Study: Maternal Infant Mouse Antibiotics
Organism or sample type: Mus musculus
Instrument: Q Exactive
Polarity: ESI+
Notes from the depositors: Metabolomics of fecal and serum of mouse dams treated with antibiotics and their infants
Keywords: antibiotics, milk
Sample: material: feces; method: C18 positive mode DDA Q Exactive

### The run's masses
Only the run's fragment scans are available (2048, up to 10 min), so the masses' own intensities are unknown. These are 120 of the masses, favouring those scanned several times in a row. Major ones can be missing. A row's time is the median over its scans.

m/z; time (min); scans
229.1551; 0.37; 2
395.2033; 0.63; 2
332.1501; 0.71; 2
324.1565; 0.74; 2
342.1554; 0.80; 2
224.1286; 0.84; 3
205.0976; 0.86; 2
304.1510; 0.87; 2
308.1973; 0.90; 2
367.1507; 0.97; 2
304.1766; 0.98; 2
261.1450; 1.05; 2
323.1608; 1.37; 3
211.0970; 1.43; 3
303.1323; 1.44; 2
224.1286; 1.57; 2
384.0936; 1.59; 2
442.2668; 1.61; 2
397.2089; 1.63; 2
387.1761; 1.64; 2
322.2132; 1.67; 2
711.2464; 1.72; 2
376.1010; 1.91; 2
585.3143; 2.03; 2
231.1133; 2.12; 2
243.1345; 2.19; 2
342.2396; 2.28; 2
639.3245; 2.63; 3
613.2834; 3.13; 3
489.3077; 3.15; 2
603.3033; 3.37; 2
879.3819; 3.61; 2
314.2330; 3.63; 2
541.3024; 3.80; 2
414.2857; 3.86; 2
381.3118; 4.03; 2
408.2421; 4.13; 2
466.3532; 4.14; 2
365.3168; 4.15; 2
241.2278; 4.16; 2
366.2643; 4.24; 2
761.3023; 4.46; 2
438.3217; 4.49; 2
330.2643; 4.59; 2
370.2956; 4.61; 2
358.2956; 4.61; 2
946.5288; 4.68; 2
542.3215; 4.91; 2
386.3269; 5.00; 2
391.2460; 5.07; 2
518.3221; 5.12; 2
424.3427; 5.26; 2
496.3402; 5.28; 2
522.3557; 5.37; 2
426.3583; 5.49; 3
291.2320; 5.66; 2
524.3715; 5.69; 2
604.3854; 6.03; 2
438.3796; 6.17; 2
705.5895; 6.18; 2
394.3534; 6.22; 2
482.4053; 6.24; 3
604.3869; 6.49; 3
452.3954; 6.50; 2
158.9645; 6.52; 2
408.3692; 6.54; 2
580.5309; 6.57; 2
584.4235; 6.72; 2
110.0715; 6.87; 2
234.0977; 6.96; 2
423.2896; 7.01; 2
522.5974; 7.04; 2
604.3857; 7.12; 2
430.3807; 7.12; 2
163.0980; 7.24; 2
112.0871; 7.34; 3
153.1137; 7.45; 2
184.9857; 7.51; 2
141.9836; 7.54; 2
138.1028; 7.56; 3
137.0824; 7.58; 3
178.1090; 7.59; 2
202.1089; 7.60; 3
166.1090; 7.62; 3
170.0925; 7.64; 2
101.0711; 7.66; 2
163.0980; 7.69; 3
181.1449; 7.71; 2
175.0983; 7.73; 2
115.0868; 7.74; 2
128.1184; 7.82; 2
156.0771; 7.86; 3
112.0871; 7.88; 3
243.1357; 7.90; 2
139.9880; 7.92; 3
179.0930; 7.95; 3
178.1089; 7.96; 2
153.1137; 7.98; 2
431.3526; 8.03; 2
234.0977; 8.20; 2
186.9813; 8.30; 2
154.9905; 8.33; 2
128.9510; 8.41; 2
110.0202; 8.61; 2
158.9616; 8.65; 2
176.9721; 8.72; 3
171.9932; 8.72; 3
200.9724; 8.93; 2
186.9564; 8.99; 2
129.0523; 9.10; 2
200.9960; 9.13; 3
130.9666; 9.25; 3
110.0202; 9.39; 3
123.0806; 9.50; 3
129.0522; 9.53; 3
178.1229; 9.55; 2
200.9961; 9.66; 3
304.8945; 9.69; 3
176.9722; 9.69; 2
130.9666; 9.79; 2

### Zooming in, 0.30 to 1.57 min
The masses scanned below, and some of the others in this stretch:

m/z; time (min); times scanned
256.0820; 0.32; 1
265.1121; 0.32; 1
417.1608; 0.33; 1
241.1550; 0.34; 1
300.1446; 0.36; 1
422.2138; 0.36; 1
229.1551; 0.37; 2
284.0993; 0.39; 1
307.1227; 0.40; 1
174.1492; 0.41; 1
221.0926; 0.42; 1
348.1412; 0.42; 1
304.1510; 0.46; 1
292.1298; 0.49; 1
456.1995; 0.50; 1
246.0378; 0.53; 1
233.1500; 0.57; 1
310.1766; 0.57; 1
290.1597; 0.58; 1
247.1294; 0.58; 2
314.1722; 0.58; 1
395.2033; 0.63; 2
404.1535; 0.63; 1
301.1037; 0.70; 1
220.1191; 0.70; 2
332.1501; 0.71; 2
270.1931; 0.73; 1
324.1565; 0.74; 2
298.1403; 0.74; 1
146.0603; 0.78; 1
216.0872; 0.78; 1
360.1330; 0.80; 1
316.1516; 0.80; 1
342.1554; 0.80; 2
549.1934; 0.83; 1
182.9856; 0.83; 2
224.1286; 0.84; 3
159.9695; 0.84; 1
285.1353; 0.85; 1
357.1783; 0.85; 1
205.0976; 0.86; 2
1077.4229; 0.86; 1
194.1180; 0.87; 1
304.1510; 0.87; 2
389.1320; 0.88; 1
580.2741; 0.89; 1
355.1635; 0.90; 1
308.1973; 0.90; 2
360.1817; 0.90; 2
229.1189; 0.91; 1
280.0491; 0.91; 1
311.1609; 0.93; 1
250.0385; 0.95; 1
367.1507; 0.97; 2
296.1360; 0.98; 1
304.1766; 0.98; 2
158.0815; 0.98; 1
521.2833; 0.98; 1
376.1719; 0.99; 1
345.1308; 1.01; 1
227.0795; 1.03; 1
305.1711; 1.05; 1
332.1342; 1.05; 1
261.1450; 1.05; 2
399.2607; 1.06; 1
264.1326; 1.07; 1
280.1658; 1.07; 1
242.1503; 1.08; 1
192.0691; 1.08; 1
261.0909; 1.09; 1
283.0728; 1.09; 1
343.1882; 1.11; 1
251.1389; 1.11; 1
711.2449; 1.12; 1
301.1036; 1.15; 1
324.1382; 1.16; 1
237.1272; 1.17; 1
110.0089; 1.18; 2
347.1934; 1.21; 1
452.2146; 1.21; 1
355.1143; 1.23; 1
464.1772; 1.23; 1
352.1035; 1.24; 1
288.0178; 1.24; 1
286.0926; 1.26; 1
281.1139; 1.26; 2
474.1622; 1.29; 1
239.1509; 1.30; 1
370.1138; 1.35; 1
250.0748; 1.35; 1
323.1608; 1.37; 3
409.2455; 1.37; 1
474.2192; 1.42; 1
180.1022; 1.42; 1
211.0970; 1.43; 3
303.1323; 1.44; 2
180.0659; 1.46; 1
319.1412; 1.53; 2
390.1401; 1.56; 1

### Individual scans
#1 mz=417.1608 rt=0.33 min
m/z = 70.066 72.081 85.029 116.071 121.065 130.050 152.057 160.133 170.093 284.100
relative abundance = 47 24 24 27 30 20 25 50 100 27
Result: Small ions: 170.093 C7H12N3O2+, 160.133 C8H18NO2+, 130.050 C5H8NO3+, 121.065 C8H9O+, 116.071 C5H10NO2+, 85.029 C4H5O2+, 72.081 C4H10N+, 70.066 C4H8N+. No formula scored well. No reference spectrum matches.

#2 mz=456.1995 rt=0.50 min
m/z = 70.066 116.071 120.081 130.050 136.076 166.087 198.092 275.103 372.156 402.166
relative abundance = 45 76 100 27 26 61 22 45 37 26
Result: Small ions: 166.087 C9H12NO2+, 136.076 C8H10NO+, 130.050 C5H8NO3+, 120.081 C8H10N+, 116.071 C5H10NO2+, 70.066 C4H8N+. No formula scored well. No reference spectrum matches.

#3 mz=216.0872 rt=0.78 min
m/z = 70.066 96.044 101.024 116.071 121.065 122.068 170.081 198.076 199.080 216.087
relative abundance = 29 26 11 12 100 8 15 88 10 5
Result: Likely Succinyl-L-proline, O=C(O)CCC(=O)N1CCCC1C(=O)O (C9H13NO5, [M+H]+). (p = 0.87).
Fragment ions: 70.066 C4H8N+ pyrrolinium (proline/pyrrolidine immonium); 96.044 C5H6NO+; 101.024 C4H5O3+ from *C(=O)CCC(=O)O; 116.071 C5H10NO2+ from *N1CCCC1C(=O)O; 121.065 C8H9O+ (loss of CH5NO4); 170.081 C8H12NO3+ (loss of CH2O2); 198.076 C9H12NO4+ (loss of H2O); 216.087 C9H14NO5+ (precursor)
Chance of each structure for C9H13NO5 [M+H]+: Succinyl-L-proline, O=C(O)CCC(=O)N1CCCC1C(=O)O: 0.87; none of these: 0.13

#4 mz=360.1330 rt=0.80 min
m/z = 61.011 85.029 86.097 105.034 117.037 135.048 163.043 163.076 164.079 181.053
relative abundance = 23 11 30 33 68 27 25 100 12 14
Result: Ranked ion formulas (unconfirmed): C12H26NO9S+, score 0.81. Under C12H26NO9S+: peaks explained: 181.053 C6H13O4S+, 163.076 C10H11O2+, 163.043 C6H11O3S+, 135.048 C5H11O2S+, 117.037 C5H9OS+, 105.034 C7H5O+, 85.029 C4H5O2+, 61.011 C2H5S+. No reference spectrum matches.

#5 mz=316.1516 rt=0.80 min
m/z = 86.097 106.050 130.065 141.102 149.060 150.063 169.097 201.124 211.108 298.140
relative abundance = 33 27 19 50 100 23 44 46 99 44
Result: Mass differences fit H2O to 298.140. Small ions: 169.097 C8H13N2O2+, 141.102 C7H13N2O+, 130.065 C9H8N+, 106.050 C3H8NO3+, 86.097 C5H12N+. Ranked ion formulas (unconfirmed): C13H22N3O6+, score 0.50. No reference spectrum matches.

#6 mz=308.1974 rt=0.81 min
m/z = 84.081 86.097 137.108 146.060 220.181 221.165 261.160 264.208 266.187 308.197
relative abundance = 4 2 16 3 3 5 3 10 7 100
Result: Ion formula C16H26N3O3+; adduct and structure open. A better scan would help confirm this. (p = 0.96).
Fragment ions: 84.081 C5H10N+; 86.097 C5H12N+; 137.108 C8H13N2+; 146.060 C9H8NO+; 220.181 C13H22N3+ (loss of C3H4O3); 221.165 C13H21N2O+ (loss of C3H5NO2); 261.160 C15H21N2O2+ (loss of CH5NO); 264.208 C15H26N3O+ (loss of CO2); 266.187 C14H24N3O2+ (loss of C2H2O); 308.197 C16H26N3O3+ (precursor)

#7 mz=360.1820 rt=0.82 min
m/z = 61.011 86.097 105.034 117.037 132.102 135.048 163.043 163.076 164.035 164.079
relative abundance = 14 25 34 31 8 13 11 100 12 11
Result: Ion formula C20H26NO5+; adduct and structure open. A better scan would help confirm this. (p = 0.97).
Fragment ions: 105.034 C7H5O+; 163.076 C10H11O2+; 164.035 C8H6NO3+

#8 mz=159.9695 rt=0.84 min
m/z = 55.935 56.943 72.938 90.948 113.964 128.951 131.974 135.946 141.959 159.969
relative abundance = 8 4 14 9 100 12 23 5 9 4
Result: Reads as inorganic or metal-containing ion. (p = 0.80)

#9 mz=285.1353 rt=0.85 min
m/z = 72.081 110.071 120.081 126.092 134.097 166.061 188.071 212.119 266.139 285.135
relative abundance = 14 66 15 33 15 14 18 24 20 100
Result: Tentatively CYCLO(-HIS-PHE), O=C1NC(Cc2cnc[nH]2)C(=O)NC1Cc1ccccc1 or a related isomer (C15H16N4O2, [M+H]+). (p = 0.51).
Fragment ions: 72.081 C4H10N+; 110.071 C5H8N3+; 120.081 C8H10N+; 126.092 C7H12NO+; 134.097 C9H12N+; 166.061 C7H8N3O2+; 188.071 C11H10NO2+ (loss of C4H7N3); 212.119 C13H14N3+ (loss of C2H3NO2); 285.135 C15H17N4O2+ (precursor)

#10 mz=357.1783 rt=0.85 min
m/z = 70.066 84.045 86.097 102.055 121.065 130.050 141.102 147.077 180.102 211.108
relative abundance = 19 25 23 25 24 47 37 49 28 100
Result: C15H25N4O6+; most likely C15H24N4O6 as [M+H]+. No structure assigned. A better scan would help confirm this. (p = 0.85).
Fragment ions: 70.066 C4H8N+; 84.045 C4H6NO+; 86.097 C5H12N+; 102.055 C4H8NO2+; 121.065 C8H9O+; 130.050 C5H8NO3+; 141.102 C7H13N2O+; 147.077 C5H11N2O3+; 180.102 C10H14NO2+; 211.108 C10H15N2O3+

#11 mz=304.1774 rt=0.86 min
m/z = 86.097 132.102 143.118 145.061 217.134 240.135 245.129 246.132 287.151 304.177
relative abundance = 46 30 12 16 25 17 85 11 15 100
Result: Likely N=C(N)NCCCC1NC(=O)C(Cc2ccccc2)NC1=O or a close isomer (C15H21N5O2, [M+H]+). (p = 0.71).
Fragment ions: 86.097 C5H12N+; 132.102 C6H14NO2+; 143.118 C7H15N2O+; 217.134 C13H17N2O+ (loss of C2H5N3O); 245.129 C14H17N2O2+ (loss of CH5N3); 287.151 C15H19N4O2+ (loss of NH3); 304.177 C15H22N5O2+ (precursor)

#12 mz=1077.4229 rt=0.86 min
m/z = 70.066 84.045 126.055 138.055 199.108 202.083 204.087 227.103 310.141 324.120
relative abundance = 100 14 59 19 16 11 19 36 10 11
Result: Small ions: 138.055 C7H8NO2+, 126.055 C6H8NO2+, 84.045 C4H6NO+, 70.066 C4H8N+. No formula scored well. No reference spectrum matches.

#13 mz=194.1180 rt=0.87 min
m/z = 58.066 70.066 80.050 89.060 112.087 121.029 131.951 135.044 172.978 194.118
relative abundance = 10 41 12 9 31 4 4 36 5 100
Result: C11H16NO2+; most likely C11H15NO2 as [M+H]+. No structure assigned. A better scan would help confirm this. (p = 0.75).
Fragment ions: 58.066 C3H8N+; 70.066 C4H8N+; 80.050 C5H6N+; 121.029 C7H5O2+ (loss of C4H11N); 135.044 C8H7O2+ (loss of C3H9N); 194.118 C11H16NO2+ (precursor)

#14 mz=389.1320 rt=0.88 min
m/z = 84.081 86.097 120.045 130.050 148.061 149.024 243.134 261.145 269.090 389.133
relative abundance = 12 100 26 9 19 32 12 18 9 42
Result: Small ions: 148.061 C5H10NO4+, 130.050 C5H8NO3+, 86.097 C5H12N+, 84.081 C5H10N+. Ranked ion formulas (unconfirmed): C12H26N2O10P+, score 0.09. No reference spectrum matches.

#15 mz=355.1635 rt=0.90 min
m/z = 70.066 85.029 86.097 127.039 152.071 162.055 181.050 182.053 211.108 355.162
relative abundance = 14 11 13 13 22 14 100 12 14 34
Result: C15H23N4O6+; most likely C15H22N4O6 as [M+H]+. No structure assigned. (p = 0.72).
Fragment ions: 70.066 C4H8N+; 85.029 C4H5O2+; 86.097 C5H12N+; 127.039 C6H7O3+; 152.071 C8H10NO2+; 162.055 C9H8NO2+; 181.050 C9H9O4+; 211.108 C10H15N2O3+; 355.162 C15H23N4O6+ (precursor)

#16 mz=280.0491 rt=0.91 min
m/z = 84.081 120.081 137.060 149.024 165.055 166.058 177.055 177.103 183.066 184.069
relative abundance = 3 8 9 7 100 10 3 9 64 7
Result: Ion formula probably C9H14NO7S+. Much of the strong signal is not assigned to this ion.

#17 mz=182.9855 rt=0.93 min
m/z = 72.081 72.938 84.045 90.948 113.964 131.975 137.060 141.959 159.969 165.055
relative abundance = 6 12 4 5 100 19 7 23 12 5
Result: Reads as inorganic or metal-containing ion. (p = 0.80)

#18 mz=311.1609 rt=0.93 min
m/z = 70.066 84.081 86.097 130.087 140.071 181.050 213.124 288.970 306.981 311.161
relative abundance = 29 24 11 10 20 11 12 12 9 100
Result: Ion formula probably C15H23N2O5+. A better scan would help confirm this. (p = 0.74).
Fragment ions: 70.066 C4H8N+; 84.081 C5H10N+; 86.097 C5H12N+; 130.087 C6H12NO2+; 140.071 C7H10NO2+; 181.050 C9H9O4+; 213.124 C10H17N2O3+ (loss of C5H6O2); 311.161 C15H23N2O5+ (precursor)

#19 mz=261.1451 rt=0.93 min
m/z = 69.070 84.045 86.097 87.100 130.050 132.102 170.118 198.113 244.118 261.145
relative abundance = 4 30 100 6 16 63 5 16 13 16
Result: C11H20N2O5, seen as [M+H]+. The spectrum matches gamma-Glutamylleucine, CC(C)CC(N=C(O)CCC(N)C(=O)O)C(=O)O (MSI level 2). No standard was run, so an isomer is possible.
Fragment ions: 84.045 C4H6NO+; 86.097 C5H12N+; 130.050 C5H8NO3+; 132.102 C6H14NO2+; 170.118 C9H16NO2+ (loss of C2H5NO3); 198.113 C10H16NO3+ (loss of CH5NO2); 244.118 C11H18NO5+ (loss of NH3); 261.145 C11H21N2O5+ (precursor)

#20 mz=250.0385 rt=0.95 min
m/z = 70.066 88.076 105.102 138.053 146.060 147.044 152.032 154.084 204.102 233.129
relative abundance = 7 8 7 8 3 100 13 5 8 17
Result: Small ions: 88.076 C4H10NO+, 70.066 C4H8N+. No formula scored well. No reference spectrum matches.

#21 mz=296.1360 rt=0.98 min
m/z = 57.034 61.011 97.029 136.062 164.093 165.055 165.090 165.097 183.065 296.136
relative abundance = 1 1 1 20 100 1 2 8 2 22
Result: Tentatively N6,N6-Dimethyladenosine, CN(C)c1ncnc2c1ncn2C1OC(CO)C(O)C1O or a related isomer (C12H17N5O4, [M+H]+). (p = 0.64).
Fragment ions: 136.062 C5H6N5+; 164.093 C7H10N5+; 296.136 C12H18N5O4+ (precursor)

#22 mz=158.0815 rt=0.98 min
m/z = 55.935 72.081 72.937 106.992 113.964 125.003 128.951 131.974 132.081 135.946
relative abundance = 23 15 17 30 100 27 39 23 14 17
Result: C7H12NO3+; most likely C7H11NO3 as [M+H]+. No structure assigned. Much of the strong signal is not assigned to this ion.

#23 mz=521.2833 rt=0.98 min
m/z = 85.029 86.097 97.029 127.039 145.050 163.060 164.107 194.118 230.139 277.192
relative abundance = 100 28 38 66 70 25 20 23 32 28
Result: Elutes with scan 19, and the two masses fit one molecule, C11H20N2O5, as [M+H]+ there and [2M+H]+ here. From this scan alone: Small ions: 164.107 C10H14NO+, 163.060 C6H11O5+, 145.050 C6H9O4+, 127.039 C6H7O3+, 97.029 C5H5O2+, 86.097 C5H12N+, 85.029 C4H5O2+. No formula scored well. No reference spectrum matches.

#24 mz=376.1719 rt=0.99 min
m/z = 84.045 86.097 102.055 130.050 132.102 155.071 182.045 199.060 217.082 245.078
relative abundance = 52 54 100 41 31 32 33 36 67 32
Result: C15H26N3O8+; most likely C15H25N3O8 as [M+H]+. No structure assigned. (p = 0.93).
Fragment ions: 84.045 C4H6NO+; 86.097 C5H12N+; 102.055 C4H8NO2+; 130.050 C5H8NO3+; 132.102 C6H14NO2+; 155.071 C8H11O3+; 182.045 C8H8NO4+; 199.060 C9H11O5+; 217.082 C8H13N2O5+; 245.078 C9H13N2O6+
Chance of each structure for C15H25N3O8 [M+H]+: Asp-Glu-Ile, CCC(C)C(NC(=O)C(CCC(=O)O)NC(=O)C(N)CC(=O)O)C(=O)O: 0.09; Asp-Glu-Leu, CC(C)CC(NC(=O)C(CCC(=O)O)NC(=O)C(N)CC(=O)O)C(=O)O: 0.08; none of these: 0.83

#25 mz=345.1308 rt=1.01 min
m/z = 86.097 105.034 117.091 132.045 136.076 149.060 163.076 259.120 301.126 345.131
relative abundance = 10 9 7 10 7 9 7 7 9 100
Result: Small ions: 136.076 C8H10NO+, 117.091 C6H13O2+, 86.097 C5H12N+. Ranked ion formulas (unconfirmed): C15H25N2O3S2+, score 0.13. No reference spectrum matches.

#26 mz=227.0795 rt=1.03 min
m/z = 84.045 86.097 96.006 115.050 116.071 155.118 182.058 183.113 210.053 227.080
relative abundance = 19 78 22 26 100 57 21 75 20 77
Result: [M+Na]+ of C11H12N2O2; best candidate, uncertain: Tryptophan, NC(Cc1c[nH]c2ccccc12)C(=O)O. (p = 0.67). Class: Indoles and derivatives. A better scan would help confirm this.
Fragment ions: 84.045 C4H6NO+; 96.006 C2H3NNaO2+; 115.050 C4H7N2O2+; 116.071 C5H10NO2+; 182.058 C10H9NNaO+ (loss of CH3NO); 210.053 C11H9NNaO2+ (loss of NH3); 227.080 C11H12N2NaO2+ (precursor)
Chance of each structure for C11H12N2O2 [M+Na]+: Tryptophan, NC(Cc1c[nH]c2ccccc12)C(=O)O: 0.67; Isotryptophan, NC(Cc1cc2ccccc2[nH]1)C(=O)O: 0.03; none of these: 0.30

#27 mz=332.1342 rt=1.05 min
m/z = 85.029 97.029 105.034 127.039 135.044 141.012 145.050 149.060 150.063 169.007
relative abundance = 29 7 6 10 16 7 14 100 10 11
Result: C14H22NO8+; most likely C14H18O8 as [M+NH4]+. No structure assigned. A better scan would help confirm this. (p = 0.91).
Fragment ions: 85.029 C4H5O2+; 97.029 C5H5O2+; 105.034 C7H5O+; 127.039 C6H7O3+; 135.044 C8H7O2+; 145.050 C6H9O4+; 149.060 C9H9O2+

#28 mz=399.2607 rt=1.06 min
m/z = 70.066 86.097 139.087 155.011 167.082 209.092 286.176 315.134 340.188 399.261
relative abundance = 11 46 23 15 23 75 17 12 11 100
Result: Mass differences fit C3H9N to 340.188. Small ions: 167.082 C8H11N2O2+, 139.087 C7H11N2O+, 86.097 C5H12N+, 70.066 C4H8N+. Ranked ion formulas (unconfirmed): C19H35N4O5+, score 0.37. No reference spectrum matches.

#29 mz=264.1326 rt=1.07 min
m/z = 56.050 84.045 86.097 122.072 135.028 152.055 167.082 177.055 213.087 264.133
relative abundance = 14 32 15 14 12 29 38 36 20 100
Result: C11H19N3NaO3+; most likely C11H19N3O3 as [M+Na]+. No structure assigned. Another ion of the same compound would help confirm this. (p = 0.83).
Fragment ions: 56.050 C3H6N+; 84.045 C4H6NO+; 86.097 C5H12N+; 122.072 C6H8N3+; 167.082 C8H11N2O2+ (loss of C3H8NNaO); 264.133 C11H19N3NaO3+ (precursor)

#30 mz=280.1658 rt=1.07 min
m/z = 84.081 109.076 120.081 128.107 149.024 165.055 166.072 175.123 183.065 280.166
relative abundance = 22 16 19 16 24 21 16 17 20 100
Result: Ion formula probably C14H22N3O3+. (p = 0.88).
Fragment ions: 84.081 C5H10N+; 109.076 C6H9N2+; 120.081 C8H10N+; 128.107 C7H14NO+; 149.024 C8H5O3+; 165.055 C9H9O3+; 175.123 C11H15N2+; 280.166 C14H22N3O3+ (precursor)

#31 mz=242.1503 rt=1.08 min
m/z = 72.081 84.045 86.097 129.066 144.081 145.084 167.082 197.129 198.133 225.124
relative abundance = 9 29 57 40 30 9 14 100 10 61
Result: Elutes with scan 29, and the two masses fit one molecule, C11H19N3O3, as [M+Na]+ there and [M+H]+ here. Tentatively CC(C)CC1NC(=O)C(CCC(N)=O)NC1=O or a related isomer (C11H19N3O3, [M+H]+). (p = 0.60).
Fragment ions: 72.081 C4H10N+; 84.045 C4H6NO+; 86.097 C5H12N+; 129.066 C5H9N2O2+; 144.081 C10H10N+; 167.082 C8H11N2O2+ (loss of C3H9NO); 197.129 C10H17N2O2+ (loss of CH3NO); 225.124 C11H17N2O3+ (loss of NH3)

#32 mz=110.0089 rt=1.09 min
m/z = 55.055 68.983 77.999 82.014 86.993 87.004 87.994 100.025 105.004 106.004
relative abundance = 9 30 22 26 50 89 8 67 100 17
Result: Likely magnesium adduct ion: MgC3H4NO2+. (p = 0.96)

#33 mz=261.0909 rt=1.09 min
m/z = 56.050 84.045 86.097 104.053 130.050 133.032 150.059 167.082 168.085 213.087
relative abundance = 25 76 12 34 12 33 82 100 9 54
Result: PyroGlu-Met, C10H16N2O4S, [M+H]+, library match (level 2). SMILES CSCCC(NC(=O)C1CCC(=O)N1)C(=O)O.
Fragment ions: 84.045 C4H6NO+ from *C1CCC(=O)N1; 86.097 C5H12N+; 104.053 C4H10NS+; 130.050 C5H8NO3+; 133.032 C5H9O2S+ from *C(CCSC)C(=O)O; 150.059 C5H12NO2S+ from *NC(CCSC)C(=O)O; 167.082 C8H11N2O2+ (loss of C2H6O2S); 213.087 C9H13N2O4+ (loss of CH4S)

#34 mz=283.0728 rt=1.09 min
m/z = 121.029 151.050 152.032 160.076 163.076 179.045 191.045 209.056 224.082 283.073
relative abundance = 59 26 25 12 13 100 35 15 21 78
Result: Appears at about the same time as scan 33, and together they fit one molecule, C10H16N2O4S, as [M+H]+ there and [M+Na]+ here. Likely PyroGlu-Met, CSCCC(NC(=O)C1CCC(=O)N1)C(=O)O or a close isomer (C10H16N2O4S, [M+Na]+). Another ion of the same compound would help confirm this. (p = 0.73).
Fragment ions: 121.029 C7H5O2+; 151.050 C7H7N2O2+; 152.032 C5H7NNaO3+; 179.045 C8H7N2O3+; 283.073 C10H16N2NaO4S+ (precursor)

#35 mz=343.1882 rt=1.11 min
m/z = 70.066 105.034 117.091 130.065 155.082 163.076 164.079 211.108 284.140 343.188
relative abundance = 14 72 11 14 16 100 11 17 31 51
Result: Ion formula probably C17H23N6O2+. (p = 0.69).
Fragment ions: 70.066 C4H8N+; 105.034 C7H5O+; 117.091 C6H13O2+; 130.065 C9H8N+; 155.082 C7H11N2O2+; 163.076 C10H11O2+; 284.140 C16H18N3O2+ (loss of CH5N3); 343.188 C17H23N6O2+ (precursor)
Chance of each structure for C17H22N6O2 [M+H]+: NC(N)=NCCCC1NC(=O)C(Cc2c[nH]c3ccccc23)NC1=O: 0.35; none of these: 0.65

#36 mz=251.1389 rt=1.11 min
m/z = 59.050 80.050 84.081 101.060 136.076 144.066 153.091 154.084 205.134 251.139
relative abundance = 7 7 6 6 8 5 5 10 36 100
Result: Ion formula C13H19N2O3+; adduct and structure open. A better scan would help confirm this. (p = 0.94).
Fragment ions: 59.050 C3H7O+; 80.050 C5H6N+; 84.081 C5H10N+; 101.060 C5H9O2+; 136.076 C8H10NO+; 144.066 C6H10NO3+; 153.091 C9H13O2+ (loss of C4H6N2O); 205.134 C12H17N2O+ (loss of CH2O2); 251.139 C13H19N2O3+ (precursor)

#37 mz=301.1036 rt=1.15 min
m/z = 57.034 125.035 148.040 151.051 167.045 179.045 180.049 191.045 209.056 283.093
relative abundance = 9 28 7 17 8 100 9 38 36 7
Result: C12H17N2O7+; most likely C12H16N2O7 as [M+H]+. No structure assigned. (p = 0.99).
Fragment ions: 57.034 C3H5O+; 125.035 C5H5N2O2+; 148.040 C8H6NO2+; 151.051 C7H7N2O2+; 167.045 C7H7N2O3+; 179.045 C8H7N2O3+; 191.045 C9H7N2O3+; 209.056 C9H9N2O4+ (loss of C3H8O3); 283.093 C12H15N2O6+ (loss of H2O)

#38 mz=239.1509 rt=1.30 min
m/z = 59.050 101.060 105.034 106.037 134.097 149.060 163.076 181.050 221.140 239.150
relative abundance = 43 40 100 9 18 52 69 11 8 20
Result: Ion formula probably C11H19N4O2+. The call may need more than this one scan. (p = 0.51).
Fragment ions: 59.050 C3H7O+; 101.060 C5H9O2+; 105.034 C7H5O+; 134.097 C9H12N+; 149.060 C9H9O2+ (loss of C2H10N4); 239.150 C11H19N4O2+ (precursor)

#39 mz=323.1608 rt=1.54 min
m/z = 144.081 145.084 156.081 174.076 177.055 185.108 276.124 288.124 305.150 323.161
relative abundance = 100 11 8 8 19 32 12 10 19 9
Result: C16H23N2O5+; most likely C16H22N2O5 as [M+H]+. No structure assigned. (p = 0.93).
Fragment ions: 144.081 C10H10N+; 156.081 C11H10N+; 174.076 C7H12NO4+; 177.055 C10H9O3+; 185.108 C12H13N2+; 276.124 C15H18NO4+ (loss of CH5NO); 288.124 C16H18NO4+ (loss of H2O + NH3); 305.150 C16H21N2O4+ (loss of H2O); 323.161 C16H23N2O5+ (precursor)
Chance of each structure for C16H22N2O5 [M+H]+: OCC1OC(O)C(NCCc2c[nH]c3ccccc23)C(O)C1O (in silico): 0.07; NCCc1cn(C2OC(CO)C(O)C(O)C2O)c2ccccc12: 0.06; OCC1OC(NCCc2c[nH]c3ccccc23)C(O)C(O)C1O (in silico): 0.03; none of these: 0.84

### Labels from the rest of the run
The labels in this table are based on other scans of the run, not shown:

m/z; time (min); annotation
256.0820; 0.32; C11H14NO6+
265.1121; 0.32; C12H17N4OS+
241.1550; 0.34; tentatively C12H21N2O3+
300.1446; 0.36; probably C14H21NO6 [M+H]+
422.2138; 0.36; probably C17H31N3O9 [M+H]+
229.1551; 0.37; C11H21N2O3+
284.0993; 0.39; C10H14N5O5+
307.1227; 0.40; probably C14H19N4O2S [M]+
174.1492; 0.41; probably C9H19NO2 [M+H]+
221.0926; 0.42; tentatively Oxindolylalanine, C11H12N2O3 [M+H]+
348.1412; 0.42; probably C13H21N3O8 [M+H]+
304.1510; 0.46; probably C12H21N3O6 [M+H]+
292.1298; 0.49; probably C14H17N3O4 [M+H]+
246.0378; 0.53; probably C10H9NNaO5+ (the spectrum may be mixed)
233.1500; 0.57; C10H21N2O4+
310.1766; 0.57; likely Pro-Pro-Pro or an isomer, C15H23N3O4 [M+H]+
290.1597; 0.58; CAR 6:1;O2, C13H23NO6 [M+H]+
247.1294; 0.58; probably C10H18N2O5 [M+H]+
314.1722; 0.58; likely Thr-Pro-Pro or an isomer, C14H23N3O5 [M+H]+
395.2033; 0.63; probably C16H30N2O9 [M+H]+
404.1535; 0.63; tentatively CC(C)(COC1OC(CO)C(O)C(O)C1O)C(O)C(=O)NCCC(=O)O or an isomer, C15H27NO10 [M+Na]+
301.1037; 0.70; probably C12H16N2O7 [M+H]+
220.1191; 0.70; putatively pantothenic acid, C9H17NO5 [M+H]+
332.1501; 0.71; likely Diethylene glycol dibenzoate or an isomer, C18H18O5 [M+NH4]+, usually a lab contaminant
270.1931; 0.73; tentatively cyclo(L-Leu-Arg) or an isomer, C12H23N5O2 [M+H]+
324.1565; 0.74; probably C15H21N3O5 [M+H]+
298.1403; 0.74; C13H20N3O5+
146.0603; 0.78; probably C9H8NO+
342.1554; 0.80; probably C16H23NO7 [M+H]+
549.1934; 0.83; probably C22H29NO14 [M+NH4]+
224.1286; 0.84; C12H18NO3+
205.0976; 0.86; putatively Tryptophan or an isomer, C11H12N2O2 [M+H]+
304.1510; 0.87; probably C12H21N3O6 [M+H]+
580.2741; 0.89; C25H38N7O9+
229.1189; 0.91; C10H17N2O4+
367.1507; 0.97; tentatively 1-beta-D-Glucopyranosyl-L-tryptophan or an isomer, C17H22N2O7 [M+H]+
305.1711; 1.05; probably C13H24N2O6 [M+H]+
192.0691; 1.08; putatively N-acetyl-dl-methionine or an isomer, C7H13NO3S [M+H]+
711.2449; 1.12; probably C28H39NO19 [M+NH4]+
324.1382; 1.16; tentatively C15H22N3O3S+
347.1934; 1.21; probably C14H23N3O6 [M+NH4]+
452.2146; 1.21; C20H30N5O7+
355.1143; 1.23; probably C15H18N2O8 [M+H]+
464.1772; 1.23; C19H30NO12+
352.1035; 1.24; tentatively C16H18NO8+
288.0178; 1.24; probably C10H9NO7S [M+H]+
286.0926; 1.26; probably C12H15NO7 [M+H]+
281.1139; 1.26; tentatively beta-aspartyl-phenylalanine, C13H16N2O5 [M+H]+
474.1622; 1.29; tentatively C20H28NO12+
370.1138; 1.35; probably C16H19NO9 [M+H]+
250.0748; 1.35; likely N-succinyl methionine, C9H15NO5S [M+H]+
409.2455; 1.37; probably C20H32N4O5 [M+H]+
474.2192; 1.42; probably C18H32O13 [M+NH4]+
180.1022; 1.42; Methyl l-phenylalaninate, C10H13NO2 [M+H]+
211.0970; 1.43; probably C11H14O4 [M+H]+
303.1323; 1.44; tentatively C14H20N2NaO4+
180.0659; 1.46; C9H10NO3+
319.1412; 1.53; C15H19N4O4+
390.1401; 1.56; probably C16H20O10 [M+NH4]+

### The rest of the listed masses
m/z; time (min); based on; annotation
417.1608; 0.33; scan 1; unassigned
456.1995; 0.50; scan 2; unassigned
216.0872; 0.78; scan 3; likely Succinyl-L-proline, C9H13NO5 [M+H]+
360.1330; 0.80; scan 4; unassigned
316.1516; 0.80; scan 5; unassigned
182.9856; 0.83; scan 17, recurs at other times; probably an inorganic or metal-containing ion (perhaps background, or a peak's tail)
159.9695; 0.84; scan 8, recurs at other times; probably an inorganic or metal-containing ion (perhaps background, or a peak's tail)
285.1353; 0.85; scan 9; tentatively CYCLO(-HIS-PHE) or an isomer, C15H16N4O2 [M+H]+
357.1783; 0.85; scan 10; probably C15H24N4O6 [M+H]+
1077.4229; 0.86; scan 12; unassigned
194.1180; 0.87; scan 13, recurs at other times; probably C11H15NO2 [M+H]+ (perhaps background, or a peak's tail)
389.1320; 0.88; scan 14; unassigned
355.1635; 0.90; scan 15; probably C15H22N4O6 [M+H]+
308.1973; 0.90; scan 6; probably C16H26N3O3+
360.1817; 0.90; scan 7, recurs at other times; probably C20H26NO5+ (perhaps background, or a peak's tail)
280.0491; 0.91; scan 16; tentatively C9H14NO7S+ (the spectrum may be mixed)
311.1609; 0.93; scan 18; tentatively C15H23N2O5+
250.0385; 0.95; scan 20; unassigned
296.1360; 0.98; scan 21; tentatively N6,N6-Dimethyladenosine or an isomer, C12H17N5O4 [M+H]+
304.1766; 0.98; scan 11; likely N=C(N)NCCCC1NC(=O)C(Cc2ccccc2)NC1=O or an isomer, C15H21N5O2 [M+H]+
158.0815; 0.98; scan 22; probably C7H11NO3 [M+H]+ (the spectrum may be mixed)
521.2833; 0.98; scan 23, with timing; probably [2M+H]+ of the molecule that gives 261.1450 (putatively gamma-Glutamylleucine or an isomer)
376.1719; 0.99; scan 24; probably C15H25N3O8 [M+H]+
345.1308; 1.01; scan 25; unassigned
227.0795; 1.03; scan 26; tentatively Tryptophan, C11H12N2O2 [M+Na]+
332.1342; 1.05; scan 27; probably C14H18O8 [M+NH4]+
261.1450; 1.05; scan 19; putatively gamma-Glutamylleucine or an isomer, C11H20N2O5 [M+H]+
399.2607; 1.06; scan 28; unassigned
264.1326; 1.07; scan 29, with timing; probably [M+Na]+ of the molecule that gives 242.1503 (tentatively CC(C)CC1NC(=O)C(CCC(N)=O)NC1=O or an isomer)
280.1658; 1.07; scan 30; tentatively C14H22N3O3+
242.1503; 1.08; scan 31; tentatively CC(C)CC1NC(=O)C(CCC(N)=O)NC1=O or an isomer, C11H19N3O3 [M+H]+
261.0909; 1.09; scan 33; putatively PyroGlu-Met, C10H16N2O4S [M+H]+
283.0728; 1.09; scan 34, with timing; probably [M+Na]+ of the molecule that gives 261.0909 (putatively PyroGlu-Met)
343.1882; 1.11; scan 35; tentatively C17H23N6O2+
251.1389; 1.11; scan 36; probably C13H19N2O3+
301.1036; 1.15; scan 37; probably C12H16N2O7 [M+H]+
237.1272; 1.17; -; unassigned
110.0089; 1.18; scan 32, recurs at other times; probably a magnesium adduct ion (perhaps background, or a peak's tail)
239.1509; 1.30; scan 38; tentatively C11H19N4O2+
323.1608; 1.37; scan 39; probably C16H22N2O5 [M+H]+

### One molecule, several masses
- At 1.05 min, 2 masses probably come from one molecule, putatively gamma-Glutamylleucine or an isomer (C11H20N2O5): 261.1450 [M+H]+ and 521.2833 [2M+H]+.
- At 1.08 min, 2 masses probably come from one molecule, tentatively CC(C)CC1NC(=O)C(CCC(N)=O)NC1=O or an isomer (C11H19N3O3): 242.1503 [M+H]+ and 264.1326 [M+Na]+.
- At 1.09 min, 2 masses probably come from one molecule, putatively PyroGlu-Met (C10H16N2O4S): 261.0909 [M+H]+ and 283.0728 [M+Na]+.